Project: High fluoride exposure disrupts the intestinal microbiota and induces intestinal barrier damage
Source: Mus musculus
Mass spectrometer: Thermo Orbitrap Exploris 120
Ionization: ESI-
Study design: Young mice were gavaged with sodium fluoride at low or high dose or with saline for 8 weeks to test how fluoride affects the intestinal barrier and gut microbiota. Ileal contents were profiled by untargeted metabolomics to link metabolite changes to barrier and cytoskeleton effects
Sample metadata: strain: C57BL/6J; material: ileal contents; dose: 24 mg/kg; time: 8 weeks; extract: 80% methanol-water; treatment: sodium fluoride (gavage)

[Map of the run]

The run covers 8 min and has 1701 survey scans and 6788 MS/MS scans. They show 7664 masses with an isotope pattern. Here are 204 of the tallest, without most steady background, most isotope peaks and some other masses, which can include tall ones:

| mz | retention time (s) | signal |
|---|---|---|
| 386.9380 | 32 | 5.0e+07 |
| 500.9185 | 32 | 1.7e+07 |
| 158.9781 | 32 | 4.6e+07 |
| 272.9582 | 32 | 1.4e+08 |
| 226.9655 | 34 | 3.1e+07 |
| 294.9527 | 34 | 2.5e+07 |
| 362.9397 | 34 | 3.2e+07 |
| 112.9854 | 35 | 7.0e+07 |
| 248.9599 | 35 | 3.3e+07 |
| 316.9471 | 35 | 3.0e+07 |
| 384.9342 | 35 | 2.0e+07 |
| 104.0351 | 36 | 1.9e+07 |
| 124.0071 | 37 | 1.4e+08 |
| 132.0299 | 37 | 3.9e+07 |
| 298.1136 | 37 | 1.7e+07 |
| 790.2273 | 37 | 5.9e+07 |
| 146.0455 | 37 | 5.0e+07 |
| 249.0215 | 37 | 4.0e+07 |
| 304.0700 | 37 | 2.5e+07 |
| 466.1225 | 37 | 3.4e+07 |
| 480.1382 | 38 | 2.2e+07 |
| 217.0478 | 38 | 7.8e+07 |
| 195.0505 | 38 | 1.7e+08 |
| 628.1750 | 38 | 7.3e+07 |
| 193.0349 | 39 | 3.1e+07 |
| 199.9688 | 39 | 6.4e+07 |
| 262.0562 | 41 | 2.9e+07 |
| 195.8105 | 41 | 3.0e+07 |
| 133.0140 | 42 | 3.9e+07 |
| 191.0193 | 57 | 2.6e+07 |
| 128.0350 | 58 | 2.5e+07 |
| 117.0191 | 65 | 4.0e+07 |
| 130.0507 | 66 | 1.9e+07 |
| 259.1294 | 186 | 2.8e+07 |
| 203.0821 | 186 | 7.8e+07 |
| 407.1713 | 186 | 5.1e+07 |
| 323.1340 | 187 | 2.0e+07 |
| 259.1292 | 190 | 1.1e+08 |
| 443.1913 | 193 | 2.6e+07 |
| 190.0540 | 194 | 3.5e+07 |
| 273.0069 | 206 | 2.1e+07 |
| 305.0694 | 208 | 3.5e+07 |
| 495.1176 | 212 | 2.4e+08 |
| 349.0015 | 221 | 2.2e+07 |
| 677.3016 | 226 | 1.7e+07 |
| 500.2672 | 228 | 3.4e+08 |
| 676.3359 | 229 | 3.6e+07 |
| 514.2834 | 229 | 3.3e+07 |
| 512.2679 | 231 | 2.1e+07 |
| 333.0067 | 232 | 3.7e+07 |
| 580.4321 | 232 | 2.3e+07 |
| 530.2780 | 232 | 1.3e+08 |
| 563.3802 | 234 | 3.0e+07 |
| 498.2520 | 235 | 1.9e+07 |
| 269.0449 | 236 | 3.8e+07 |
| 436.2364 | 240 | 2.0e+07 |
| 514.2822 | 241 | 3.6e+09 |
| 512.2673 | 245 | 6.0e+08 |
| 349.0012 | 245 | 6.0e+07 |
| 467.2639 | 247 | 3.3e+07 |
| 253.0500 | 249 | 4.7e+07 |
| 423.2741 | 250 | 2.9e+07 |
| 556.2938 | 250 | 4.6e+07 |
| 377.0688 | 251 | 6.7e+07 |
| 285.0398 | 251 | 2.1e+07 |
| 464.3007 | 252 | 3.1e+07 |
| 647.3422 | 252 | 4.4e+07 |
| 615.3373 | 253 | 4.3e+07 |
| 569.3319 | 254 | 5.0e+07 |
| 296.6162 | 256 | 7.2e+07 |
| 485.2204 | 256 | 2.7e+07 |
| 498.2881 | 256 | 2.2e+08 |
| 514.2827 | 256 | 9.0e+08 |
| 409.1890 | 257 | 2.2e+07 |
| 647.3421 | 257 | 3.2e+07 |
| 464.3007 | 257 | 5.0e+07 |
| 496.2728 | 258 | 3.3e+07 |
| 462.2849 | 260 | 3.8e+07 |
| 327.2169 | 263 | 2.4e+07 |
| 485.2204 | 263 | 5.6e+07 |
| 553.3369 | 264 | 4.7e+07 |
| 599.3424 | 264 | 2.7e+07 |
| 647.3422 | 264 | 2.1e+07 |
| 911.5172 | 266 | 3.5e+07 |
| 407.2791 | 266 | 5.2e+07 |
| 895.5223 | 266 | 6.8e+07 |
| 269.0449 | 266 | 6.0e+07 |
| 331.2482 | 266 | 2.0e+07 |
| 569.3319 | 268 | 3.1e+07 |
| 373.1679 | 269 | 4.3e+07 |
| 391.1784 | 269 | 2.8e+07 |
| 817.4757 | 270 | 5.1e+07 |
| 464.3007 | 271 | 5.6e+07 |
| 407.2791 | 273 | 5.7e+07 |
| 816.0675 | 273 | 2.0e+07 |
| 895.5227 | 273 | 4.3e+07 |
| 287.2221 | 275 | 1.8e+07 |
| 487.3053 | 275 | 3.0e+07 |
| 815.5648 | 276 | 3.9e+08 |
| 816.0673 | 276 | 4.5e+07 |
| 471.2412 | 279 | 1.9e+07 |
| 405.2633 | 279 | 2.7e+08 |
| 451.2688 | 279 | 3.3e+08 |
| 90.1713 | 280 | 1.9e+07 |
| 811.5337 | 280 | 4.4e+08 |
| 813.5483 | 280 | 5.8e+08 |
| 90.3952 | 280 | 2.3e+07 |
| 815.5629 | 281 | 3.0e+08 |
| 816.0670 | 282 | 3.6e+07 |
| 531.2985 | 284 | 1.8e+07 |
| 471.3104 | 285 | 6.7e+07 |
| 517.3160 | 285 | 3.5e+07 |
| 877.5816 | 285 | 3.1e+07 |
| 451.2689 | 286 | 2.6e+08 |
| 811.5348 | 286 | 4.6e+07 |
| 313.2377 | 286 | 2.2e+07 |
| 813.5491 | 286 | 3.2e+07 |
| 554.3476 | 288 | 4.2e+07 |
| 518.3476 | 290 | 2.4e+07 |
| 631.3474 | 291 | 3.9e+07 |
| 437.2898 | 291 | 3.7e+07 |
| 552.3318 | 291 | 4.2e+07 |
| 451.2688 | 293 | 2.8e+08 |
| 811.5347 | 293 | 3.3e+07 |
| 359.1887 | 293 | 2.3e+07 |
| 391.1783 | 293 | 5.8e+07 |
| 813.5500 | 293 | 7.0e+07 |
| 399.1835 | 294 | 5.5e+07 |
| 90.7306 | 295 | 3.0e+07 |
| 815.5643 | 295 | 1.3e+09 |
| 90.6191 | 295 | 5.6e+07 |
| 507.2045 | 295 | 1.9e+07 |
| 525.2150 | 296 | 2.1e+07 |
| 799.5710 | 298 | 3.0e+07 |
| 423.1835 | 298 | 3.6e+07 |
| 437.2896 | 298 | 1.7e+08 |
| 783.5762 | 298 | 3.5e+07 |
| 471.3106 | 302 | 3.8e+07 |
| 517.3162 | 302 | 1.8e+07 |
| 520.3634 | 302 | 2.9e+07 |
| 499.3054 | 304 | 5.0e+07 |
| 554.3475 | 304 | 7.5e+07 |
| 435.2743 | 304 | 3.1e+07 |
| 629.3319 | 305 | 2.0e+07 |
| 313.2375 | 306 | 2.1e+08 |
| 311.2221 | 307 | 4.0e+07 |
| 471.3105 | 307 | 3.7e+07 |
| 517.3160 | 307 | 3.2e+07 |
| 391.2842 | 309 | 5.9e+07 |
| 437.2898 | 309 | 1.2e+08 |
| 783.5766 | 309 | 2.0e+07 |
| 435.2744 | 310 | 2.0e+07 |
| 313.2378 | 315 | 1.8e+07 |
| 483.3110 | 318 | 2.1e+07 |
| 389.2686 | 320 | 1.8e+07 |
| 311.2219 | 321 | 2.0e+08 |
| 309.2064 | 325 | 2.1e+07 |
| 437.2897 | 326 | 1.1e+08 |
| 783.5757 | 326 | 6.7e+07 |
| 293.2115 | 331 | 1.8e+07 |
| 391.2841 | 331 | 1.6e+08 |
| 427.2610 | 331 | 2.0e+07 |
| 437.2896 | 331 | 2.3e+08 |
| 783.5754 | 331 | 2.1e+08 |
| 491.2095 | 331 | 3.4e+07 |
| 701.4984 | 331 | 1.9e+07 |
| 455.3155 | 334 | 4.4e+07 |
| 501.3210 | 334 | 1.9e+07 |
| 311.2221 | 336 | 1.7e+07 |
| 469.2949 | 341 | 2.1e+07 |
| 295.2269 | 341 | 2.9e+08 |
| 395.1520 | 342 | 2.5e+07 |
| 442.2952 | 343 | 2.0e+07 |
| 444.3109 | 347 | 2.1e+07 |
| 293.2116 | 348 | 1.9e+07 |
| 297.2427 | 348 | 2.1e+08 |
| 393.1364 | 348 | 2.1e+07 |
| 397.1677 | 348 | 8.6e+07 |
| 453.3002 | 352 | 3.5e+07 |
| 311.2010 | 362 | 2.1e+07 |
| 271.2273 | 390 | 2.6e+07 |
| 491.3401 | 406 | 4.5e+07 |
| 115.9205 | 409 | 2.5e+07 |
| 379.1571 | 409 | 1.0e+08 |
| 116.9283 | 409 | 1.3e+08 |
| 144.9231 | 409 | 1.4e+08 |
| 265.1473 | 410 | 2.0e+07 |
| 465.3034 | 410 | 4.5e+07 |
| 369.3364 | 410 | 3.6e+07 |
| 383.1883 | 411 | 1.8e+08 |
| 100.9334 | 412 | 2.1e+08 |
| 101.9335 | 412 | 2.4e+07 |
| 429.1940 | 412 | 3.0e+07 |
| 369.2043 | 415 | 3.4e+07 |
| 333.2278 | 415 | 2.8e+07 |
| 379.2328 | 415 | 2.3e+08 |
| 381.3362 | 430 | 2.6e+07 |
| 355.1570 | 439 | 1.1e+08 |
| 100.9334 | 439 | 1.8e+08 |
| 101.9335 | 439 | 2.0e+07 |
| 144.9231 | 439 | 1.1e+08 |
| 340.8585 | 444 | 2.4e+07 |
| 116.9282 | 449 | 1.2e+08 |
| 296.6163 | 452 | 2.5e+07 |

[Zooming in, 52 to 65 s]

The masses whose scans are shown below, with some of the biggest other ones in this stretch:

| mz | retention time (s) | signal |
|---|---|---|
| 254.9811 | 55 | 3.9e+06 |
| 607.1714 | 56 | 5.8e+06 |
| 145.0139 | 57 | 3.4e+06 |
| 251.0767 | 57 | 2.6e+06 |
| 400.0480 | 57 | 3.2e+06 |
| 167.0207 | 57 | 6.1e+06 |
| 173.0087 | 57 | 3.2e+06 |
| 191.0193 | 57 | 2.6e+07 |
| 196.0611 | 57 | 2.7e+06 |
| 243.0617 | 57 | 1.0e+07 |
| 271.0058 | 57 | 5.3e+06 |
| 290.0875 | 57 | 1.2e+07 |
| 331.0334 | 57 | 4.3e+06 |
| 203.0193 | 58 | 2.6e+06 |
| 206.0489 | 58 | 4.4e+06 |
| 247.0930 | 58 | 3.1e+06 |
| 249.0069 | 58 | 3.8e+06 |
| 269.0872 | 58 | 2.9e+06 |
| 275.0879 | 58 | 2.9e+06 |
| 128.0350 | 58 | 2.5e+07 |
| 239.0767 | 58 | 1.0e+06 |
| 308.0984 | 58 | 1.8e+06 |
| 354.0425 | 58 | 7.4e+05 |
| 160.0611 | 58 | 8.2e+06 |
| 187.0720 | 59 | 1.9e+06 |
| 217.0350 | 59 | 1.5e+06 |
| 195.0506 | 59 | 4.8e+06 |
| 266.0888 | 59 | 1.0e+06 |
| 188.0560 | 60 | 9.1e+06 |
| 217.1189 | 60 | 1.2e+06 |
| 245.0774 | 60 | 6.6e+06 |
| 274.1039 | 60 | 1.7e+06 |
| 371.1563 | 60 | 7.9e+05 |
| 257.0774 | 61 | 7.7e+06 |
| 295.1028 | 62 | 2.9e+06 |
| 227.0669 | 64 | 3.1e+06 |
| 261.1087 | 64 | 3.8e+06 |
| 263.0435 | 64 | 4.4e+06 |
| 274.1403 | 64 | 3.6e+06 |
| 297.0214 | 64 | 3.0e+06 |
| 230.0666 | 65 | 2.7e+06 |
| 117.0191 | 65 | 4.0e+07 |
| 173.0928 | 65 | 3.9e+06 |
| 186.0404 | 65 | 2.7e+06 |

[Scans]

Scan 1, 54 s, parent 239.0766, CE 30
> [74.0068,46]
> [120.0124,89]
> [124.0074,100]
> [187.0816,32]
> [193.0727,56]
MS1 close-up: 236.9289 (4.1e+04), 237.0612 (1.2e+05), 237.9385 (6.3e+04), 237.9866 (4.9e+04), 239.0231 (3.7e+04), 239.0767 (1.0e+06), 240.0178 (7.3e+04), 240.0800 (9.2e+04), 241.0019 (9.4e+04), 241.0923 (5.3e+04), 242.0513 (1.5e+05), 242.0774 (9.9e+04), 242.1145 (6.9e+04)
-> Best ion formula, uncertain: C8H15O8-. Much of the strong signal is not assigned to this ion.

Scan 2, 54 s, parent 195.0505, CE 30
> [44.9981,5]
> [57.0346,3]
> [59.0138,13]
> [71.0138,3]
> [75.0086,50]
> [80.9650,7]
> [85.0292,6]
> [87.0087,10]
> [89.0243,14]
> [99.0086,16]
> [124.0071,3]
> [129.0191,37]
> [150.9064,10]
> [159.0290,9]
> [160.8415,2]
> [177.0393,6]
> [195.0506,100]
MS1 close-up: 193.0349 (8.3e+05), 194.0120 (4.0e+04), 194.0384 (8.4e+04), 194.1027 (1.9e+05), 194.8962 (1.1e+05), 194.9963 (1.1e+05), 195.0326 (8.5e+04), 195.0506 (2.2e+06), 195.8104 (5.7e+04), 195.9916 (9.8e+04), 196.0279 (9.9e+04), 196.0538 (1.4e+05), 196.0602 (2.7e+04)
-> Tentative: Gluconic acid (C6H12O7, [M-H]-), C(O)(CO)C(O)C(O)C(O)C(=O)O, or a close isomer. Compound class: Organic oxygen compounds / Organooxygen compounds.
Peaks:
  57.0346 C3H5O-
  59.0138 C2H3O2-
  71.0138 C3H3O2-
  75.0086 C2H3O3-
  85.0292 C4H5O2-
  87.0087 C3H3O3-
  89.0243 C3H5O3-
  99.0086 C4H3O3-
  129.0191 C5H5O4-
  159.0290 C6H7O5- loss of 2 H2O
  177.0393 C6H9O6- loss of H2O
  195.0506 C6H11O7- precursor

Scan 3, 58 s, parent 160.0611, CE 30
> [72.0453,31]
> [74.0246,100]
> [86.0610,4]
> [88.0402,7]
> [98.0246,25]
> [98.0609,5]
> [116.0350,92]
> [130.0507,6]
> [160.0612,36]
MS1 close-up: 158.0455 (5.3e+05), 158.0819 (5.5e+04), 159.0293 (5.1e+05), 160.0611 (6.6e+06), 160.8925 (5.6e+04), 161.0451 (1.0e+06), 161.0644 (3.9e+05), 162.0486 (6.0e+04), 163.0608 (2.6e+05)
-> C6H11NO4, [M-H]-, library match (level 2). SMILES CC(O)=NC(C(=O)O)C(C)O.
Peaks:
  72.0453 C3H6NO- loss of C3H4O3
  74.0246 C2H4NO2- glycinate
  98.0246 C4H4NO2- loss of C2H6O2
  116.0350 C4H6NO3- loss of C2H4O
  160.0612 C6H10NO4- precursor

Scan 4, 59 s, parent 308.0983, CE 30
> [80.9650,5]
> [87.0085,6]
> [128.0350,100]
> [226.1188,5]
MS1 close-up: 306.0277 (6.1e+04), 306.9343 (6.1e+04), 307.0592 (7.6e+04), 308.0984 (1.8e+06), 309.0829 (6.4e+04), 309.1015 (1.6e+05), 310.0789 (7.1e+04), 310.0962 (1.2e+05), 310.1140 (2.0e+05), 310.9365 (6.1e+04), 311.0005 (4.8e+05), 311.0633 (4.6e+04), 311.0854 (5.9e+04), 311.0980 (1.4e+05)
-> Ion C11H18NO9-, likely [M-H]- of C11H19NO9; structure open. A better scan would help confirm this.
Peaks:
  87.0085 C3H3O3-
  128.0350 C5H6NO3-

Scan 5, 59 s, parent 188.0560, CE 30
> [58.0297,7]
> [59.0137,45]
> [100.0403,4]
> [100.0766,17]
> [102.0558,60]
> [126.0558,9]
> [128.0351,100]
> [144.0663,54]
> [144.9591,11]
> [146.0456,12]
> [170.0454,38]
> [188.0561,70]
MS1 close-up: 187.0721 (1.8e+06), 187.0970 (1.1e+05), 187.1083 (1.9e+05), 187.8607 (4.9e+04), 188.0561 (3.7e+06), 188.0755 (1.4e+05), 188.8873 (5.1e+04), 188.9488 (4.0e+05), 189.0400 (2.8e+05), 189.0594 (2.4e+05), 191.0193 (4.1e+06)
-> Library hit: N-acetyl-dl-glutamic acid; C7H11NO5; [M-H]-; CC(O)=NC(CCC(=O)O)C(=O)O. Class: Organic acids and derivatives / Carboxylic acids and derivatives.
Peaks:
  58.0297 C2H4NO-
  59.0137 C2H3O2- acetate or sugar cross-ring ion
  100.0403 C4H6NO2- loss of C3H4O3
  100.0766 C5H10NO- loss of C2O4
  102.0558 C4H8NO2- loss of C3H2O3
  126.0558 C6H8NO2- loss of CH2O3
  128.0351 C5H6NO3- from *CC(N=C(C)O)C(=O)O
  144.0663 C6H10NO3- loss of CO2
  146.0456 C5H8NO4- loss of C2H2O
  170.0454 C7H8NO4- loss of H2O
  188.0561 C7H10NO5- precursor

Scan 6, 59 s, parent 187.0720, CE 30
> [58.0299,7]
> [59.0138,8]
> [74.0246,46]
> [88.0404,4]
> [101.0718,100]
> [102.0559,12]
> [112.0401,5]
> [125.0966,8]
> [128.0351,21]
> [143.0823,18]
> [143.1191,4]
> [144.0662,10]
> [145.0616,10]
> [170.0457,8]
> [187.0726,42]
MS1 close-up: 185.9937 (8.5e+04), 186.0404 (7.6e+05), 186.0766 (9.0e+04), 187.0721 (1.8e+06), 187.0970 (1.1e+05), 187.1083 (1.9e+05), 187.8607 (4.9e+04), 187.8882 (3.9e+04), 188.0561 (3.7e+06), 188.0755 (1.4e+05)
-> Composition C7H11N2O4-; not identified further. Class: Carboxylic acids and derivatives.
Peaks:
  58.0299 C2H4NO-
  59.0138 C2H3O2-
  74.0246 C2H4NO2-
  88.0404 C3H6NO2- loss of C4H5NO2
  101.0718 C4H9N2O- loss of C3H2O3
  102.0559 C4H8NO2- loss of C3H3NO2
  112.0401 C5H6NO2- loss of C2H5NO2
  128.0351 C5H6NO3- loss of C2H5NO
  143.0823 C6H11N2O2- loss of CO2
  144.0662 C6H10NO3- loss of HNCO
  145.0616 C5H9N2O3- loss of C2H2O
  170.0457 C7H8NO4- loss of NH3
  187.0726 C7H11N2O4- precursor

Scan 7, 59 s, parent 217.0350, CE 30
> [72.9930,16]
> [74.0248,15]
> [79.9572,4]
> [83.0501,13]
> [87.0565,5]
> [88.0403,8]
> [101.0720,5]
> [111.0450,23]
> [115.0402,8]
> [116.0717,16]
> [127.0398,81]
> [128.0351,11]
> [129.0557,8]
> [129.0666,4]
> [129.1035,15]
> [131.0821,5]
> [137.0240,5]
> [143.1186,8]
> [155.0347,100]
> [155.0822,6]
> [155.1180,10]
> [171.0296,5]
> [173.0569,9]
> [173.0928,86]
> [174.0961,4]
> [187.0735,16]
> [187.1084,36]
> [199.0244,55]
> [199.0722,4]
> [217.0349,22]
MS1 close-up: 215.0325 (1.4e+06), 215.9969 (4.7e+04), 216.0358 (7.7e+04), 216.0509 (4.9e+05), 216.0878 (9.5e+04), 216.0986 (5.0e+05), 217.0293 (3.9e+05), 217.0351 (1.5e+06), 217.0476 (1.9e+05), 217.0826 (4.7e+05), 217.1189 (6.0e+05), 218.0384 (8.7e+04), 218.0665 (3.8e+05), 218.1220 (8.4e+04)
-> Composition C8H9O7-; not identified further.
Peaks:
  72.9930 C2HO3-
  83.0501 C5H7O-
  111.0450 C6H7O2-
  115.0402 C5H7O3-
  127.0398 C6H7O3- loss of C2H2O4
  129.0557 C6H9O3- loss of C2O4
  137.0240 C7H5O3- loss of CH4O4
  155.0347 C7H7O4- loss of CH2O3
  171.0296 C7H7O5- loss of CH2O2
  199.0244 C8H7O6- loss of H2O
  217.0349 C8H9O7- precursor

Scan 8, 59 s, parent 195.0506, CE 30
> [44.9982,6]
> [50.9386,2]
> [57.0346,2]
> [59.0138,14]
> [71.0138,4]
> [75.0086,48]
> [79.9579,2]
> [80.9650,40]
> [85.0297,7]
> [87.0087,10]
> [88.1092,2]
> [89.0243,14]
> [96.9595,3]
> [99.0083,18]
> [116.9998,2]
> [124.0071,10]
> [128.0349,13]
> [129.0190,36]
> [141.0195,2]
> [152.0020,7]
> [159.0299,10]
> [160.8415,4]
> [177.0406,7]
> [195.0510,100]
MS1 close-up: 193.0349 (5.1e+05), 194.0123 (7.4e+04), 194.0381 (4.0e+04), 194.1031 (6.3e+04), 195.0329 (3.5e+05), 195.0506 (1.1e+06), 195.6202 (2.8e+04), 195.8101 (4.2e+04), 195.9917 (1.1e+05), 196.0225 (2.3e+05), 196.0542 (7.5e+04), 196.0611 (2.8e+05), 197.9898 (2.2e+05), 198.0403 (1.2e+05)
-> Composition C6H11O7-; not identified further. Class: Organooxygen compounds.
Peaks:
  44.9982 CHO2-
  57.0346 C3H5O-
  59.0138 C2H3O2-
  71.0138 C3H3O2-
  75.0086 C2H3O3-
  85.0297 C4H5O2-
  87.0087 C3H3O3-
  89.0243 C3H5O3-
  99.0083 C4H3O3-
  129.0190 C5H5O4-
  141.0195 C6H5O4- loss of 3 H2O
  159.0299 C6H7O5- loss of 2 H2O
  177.0406 C6H9O6- loss of H2O
  195.0510 C6H11O7- precursor

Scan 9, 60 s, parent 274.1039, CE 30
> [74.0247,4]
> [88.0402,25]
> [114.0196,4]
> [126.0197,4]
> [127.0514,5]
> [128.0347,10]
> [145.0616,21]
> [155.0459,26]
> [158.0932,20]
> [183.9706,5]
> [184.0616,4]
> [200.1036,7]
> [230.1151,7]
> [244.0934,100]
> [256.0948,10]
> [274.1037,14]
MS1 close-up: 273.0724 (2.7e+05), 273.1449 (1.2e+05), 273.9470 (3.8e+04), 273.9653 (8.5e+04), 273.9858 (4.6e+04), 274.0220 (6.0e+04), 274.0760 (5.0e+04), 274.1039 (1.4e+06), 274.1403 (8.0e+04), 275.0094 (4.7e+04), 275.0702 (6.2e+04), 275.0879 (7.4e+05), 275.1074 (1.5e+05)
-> Ion C10H16N3O6-, likely [M-H]- of C10H17N3O6; structure open. Class: Polypeptides.
Peaks:
  74.0247 C2H4NO2-
  88.0402 C3H6NO2-
  114.0196 C4H4NO3-
  126.0197 C5H4NO3-
  127.0514 C5H7N2O2-
  128.0347 C5H6NO3-
  145.0616 C5H9N2O3-
  155.0459 C6H7N2O3-
  158.0932 C6H12N3O2-
  184.0616 C8H10NO4- loss of C2H6N2O2
  200.1036 C8H14N3O3- loss of C2H2O3
  230.1151 C9H16N3O4- loss of CO2
  244.0934 C9H14N3O5- loss of CH2O
  274.1037 C10H16N3O6- precursor

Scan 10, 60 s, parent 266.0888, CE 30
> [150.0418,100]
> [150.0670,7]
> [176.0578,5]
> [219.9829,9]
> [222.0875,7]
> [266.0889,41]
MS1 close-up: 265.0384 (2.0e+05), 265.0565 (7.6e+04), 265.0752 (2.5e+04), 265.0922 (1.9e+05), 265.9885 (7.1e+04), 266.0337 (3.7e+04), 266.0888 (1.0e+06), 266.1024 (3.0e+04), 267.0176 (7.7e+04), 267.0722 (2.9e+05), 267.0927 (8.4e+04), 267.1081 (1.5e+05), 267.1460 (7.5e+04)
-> Likely 2'-Deoxyguanosine, N=c1nc(O)c2ncn(C3CC(O)C(CO)O3)c2[nH]1 (C10H13N5O4, [M-H]-). Class: Purine nucleosides.
Peaks:
  150.0418 C5H4N5O- from *n1cnc2c(O)nc(=N)[nH]c21
  150.0670 C7H8N3O-
  176.0578 C7H6N5O- loss of C3H6O3
  266.0889 C10H12N5O4- precursor
Ranked candidates for C10H13N5O4 [M-H]-:
  2'-Deoxyguanosine, N=c1nc(O)c2ncn(C3CC(O)C(CO)O3)c2[nH]1, p=77%
  something else, p=23%

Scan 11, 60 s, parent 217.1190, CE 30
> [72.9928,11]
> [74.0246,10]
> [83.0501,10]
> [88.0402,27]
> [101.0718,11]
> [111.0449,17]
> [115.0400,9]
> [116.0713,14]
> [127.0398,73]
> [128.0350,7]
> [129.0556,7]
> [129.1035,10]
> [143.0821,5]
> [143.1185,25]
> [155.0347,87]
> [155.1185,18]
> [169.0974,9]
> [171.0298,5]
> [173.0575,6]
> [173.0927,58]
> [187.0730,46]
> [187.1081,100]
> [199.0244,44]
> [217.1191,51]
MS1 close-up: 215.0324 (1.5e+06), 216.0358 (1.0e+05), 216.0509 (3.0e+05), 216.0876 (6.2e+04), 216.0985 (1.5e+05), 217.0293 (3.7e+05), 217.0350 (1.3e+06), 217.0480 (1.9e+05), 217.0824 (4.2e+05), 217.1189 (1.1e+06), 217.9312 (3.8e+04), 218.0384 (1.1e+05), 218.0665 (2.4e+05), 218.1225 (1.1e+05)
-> Ion C9H17N2O4-, likely [M-H]- of C9H18N2O4; structure open. Class: Carboxylic acids and derivatives.
Peaks:
  72.9928 C2HO3-
  74.0246 C2H4NO2-
  83.0501 C5H7O-
  88.0402 C3H6NO2-
  101.0718 C4H9N2O-
  111.0449 C6H7O2-
  115.0400 C5H7O3-
  116.0713 C5H10NO2-
  127.0398 C6H7O3- loss of C3H10N2O
  128.0350 C5H6NO3- loss of C4H11NO
  129.0556 C6H9O3- loss of C3H8N2O
  129.1035 C6H13N2O- loss of C3H4O3
  143.0821 C6H11N2O2- loss of C3H6O2
  143.1185 C7H15N2O- loss of C2H2O3
  155.1185 C8H15N2O- loss of CH2O3
  169.0974 C8H13N2O2- loss of CH4O2
  173.0927 C7H13N2O3- loss of C2H4O
  187.0730 C7H11N2O4- loss of C2H6
  187.1081 C8H15N2O3- loss of CH2O
  217.1191 C9H17N2O4- precursor

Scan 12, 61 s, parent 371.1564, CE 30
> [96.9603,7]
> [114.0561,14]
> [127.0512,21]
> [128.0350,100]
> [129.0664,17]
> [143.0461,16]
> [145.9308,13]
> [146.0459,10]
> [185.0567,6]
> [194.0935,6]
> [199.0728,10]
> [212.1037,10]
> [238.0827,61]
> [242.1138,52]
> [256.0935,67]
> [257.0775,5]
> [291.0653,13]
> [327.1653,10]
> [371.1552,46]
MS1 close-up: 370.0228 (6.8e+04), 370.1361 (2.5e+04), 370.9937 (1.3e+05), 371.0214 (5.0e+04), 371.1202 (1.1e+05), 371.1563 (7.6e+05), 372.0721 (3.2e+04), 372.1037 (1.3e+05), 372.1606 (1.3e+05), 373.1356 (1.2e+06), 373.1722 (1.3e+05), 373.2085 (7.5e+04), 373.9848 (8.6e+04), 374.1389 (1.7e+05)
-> Best ion formula, uncertain: C15H23N4O7-.
Peaks:
  114.0561 C5H8NO2-
  127.0512 C5H7N2O2-
  128.0350 C5H6NO3-
  129.0664 C5H9N2O2-
  143.0461 C5H7N2O3-
  146.0459 C5H8NO4-
  185.0567 C7H9N2O4-
  194.0935 C9H12N3O2-
  199.0728 C8H11N2O4-
  212.1037 C9H14N3O3-
  238.0827 C10H12N3O4-
  242.1138 C10H16N3O4-
  256.0935 C10H14N3O5-
  257.0775 C10H13N2O6-
  371.1552 C15H23N4O7- precursor

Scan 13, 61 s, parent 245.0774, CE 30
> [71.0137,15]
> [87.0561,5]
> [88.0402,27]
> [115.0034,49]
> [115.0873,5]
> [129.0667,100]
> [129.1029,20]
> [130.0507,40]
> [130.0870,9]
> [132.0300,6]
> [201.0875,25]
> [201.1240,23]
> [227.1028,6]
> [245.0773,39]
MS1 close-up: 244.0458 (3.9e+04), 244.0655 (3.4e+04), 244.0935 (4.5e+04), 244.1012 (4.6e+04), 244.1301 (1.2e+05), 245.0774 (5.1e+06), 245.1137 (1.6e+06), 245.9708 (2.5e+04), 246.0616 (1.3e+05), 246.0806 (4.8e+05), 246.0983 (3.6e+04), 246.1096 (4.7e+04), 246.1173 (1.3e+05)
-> Ion C9H13N2O6-, likely [M-H]- of C9H14N2O6; structure open. Class: Carboxylic acids and derivatives.
Peaks:
  71.0137 C3H3O2-
  87.0561 C3H7N2O-
  88.0402 C3H6NO2-
  115.0034 C4H3O4-
  115.0873 C5H11N2O-
  129.0667 C5H9N2O2-
  129.1029 C6H13N2O-
  130.0507 C5H8NO3-
  130.0870 C6H12NO2-
  132.0300 C4H6NO4-
  201.0875 C8H13N2O4- loss of CO2
  245.0773 C9H13N2O6- precursor

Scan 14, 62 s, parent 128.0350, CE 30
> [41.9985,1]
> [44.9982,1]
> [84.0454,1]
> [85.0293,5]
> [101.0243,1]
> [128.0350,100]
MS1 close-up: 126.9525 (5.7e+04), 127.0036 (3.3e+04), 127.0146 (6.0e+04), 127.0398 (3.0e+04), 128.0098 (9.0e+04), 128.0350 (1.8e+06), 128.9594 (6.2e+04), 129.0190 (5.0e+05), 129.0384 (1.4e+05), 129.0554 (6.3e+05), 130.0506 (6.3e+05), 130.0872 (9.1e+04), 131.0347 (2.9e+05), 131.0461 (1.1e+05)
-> Composition C5H6NO3-; not identified further. May be an in-source fragment.
Peaks:
  41.9985 CNO- loss of C4H6O2
  44.9982 CHO2- loss of C4H5NO
  84.0454 C4H6NO- loss of CO2
  85.0293 C4H5O2- loss of HNCO
  101.0243 C4H5O3- loss of HCN
  128.0350 C5H6NO3- precursor

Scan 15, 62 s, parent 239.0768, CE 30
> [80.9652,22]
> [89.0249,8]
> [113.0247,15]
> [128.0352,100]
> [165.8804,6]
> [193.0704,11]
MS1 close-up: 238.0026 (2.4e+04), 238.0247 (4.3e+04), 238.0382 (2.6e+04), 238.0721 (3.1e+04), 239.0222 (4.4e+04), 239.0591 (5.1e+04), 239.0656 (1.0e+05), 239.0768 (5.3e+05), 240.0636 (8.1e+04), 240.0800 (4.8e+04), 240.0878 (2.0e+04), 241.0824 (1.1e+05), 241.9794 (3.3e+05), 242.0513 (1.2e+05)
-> Best ion formula, uncertain: C8H15O8-. Much of the strong signal is not assigned to this ion.

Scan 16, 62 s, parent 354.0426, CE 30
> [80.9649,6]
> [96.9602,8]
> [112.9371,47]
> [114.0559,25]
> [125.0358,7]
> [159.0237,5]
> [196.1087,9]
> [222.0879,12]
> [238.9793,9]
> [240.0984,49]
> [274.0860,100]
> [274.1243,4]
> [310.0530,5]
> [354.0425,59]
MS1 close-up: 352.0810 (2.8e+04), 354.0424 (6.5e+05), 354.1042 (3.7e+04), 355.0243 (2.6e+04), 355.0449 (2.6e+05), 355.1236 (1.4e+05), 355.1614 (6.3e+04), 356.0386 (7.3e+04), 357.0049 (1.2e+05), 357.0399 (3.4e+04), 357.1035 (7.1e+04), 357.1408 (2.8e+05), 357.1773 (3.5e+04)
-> Neutral losses: SO3 to 274.0860. Small ions: 125.0358 C5H5N2O2-, 114.0559 C5H8NO2-.

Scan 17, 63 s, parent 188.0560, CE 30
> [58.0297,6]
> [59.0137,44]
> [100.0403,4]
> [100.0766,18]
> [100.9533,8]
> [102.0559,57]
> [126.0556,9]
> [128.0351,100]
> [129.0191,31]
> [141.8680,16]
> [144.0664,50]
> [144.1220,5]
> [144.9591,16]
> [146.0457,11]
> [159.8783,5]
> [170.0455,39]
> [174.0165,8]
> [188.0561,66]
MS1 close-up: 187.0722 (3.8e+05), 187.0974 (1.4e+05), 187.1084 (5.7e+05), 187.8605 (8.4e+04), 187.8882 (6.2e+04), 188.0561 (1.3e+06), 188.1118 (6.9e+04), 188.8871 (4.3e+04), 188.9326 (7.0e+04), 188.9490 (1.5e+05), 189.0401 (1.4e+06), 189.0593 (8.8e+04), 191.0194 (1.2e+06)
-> [M-H]- of C7H11NO5. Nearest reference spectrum N-acetyl-dl-glutamic acid, C(C)(O)=NC(CCC(=O)O)C(=O)O; the fit is partial, so an isomer is as likely. Compound class: Organic acids and derivatives > Carboxylic acids and derivatives.
Peaks:
  58.0297 C2H4NO-
  59.0137 C2H3O2-
  100.0403 C4H6NO2- loss of C3H4O3
  100.0766 C5H10NO- loss of C2O4
  102.0559 C4H8NO2- loss of C3H2O3
  126.0556 C6H8NO2- loss of CH2O3
  128.0351 C5H6NO3- loss of C2H4O2
  144.0664 C6H10NO3- loss of CO2
  146.0457 C5H8NO4- loss of C2H2O
  170.0455 C7H8NO4- loss of H2O
  188.0561 C7H10NO5- precursor

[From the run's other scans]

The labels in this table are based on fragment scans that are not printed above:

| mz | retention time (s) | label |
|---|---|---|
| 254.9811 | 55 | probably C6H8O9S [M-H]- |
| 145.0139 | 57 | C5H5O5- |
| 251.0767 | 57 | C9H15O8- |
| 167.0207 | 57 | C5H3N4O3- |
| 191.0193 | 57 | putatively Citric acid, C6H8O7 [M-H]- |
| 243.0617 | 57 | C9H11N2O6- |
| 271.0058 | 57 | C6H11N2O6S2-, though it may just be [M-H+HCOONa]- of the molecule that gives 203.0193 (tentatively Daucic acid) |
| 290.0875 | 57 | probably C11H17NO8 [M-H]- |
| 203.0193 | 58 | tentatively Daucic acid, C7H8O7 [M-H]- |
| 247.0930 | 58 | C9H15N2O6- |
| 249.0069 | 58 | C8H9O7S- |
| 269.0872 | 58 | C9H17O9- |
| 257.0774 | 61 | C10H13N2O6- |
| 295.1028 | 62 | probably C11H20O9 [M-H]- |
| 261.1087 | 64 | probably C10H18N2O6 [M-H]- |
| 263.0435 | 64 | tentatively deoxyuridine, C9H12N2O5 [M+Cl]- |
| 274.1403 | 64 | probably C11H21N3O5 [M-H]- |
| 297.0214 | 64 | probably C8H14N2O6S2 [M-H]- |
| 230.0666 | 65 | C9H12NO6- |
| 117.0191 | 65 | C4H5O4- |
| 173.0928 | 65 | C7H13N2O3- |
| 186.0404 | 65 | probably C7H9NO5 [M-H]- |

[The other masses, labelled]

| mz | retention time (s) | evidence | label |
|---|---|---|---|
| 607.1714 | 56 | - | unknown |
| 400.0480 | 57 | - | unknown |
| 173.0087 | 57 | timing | probably [M-H-H2O]- of the molecule that gives 191.0193 (putatively Citric acid) |
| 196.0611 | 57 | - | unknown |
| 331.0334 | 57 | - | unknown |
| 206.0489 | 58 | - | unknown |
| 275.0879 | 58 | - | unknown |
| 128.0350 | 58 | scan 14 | C5H6NO3- |
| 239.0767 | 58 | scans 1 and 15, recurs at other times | tentatively C8H15O8- (the spectrum may be mixed) (perhaps background, or a peak's tail) |
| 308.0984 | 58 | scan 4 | probably C11H19NO9 [M-H]- |
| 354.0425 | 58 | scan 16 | unknown |
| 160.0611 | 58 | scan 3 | putatively CC(O)=NC(C(=O)O)C(C)O, C6H11NO4 [M-H]- |
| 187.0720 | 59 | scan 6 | C7H11N2O4- |
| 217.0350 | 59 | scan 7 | C8H9O7- |
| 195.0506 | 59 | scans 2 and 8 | tentatively Gluconic acid or an isomer, C6H12O7 [M-H]- |
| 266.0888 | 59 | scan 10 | likely 2'-Deoxyguanosine, C10H13N5O4 [M-H]- |
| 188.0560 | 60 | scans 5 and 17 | putatively N-acetyl-dl-glutamic acid, C7H11NO5 [M-H]- |
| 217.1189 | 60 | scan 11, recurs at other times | probably C9H18N2O4 [M-H]- (perhaps background, or a peak's tail) |
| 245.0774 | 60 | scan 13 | probably C9H14N2O6 [M-H]- |
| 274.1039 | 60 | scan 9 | probably C10H17N3O6 [M-H]- |
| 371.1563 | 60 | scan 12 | tentatively C15H23N4O7- |
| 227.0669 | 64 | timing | probably [M-H]- of the molecule that gives 263.0435 (tentatively deoxyuridine) |

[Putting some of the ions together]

- At 57 s, 2 masses probably come from one molecule, putatively Citric acid (C6H8O7): 191.0193 [M-H]- and 173.0087 [M-H-H2O]-.
- At 64 s, 2 masses probably come from one molecule, tentatively deoxyuridine (C9H12N2O5): 263.0435 [M+Cl]- and 227.0669 [M-H]-.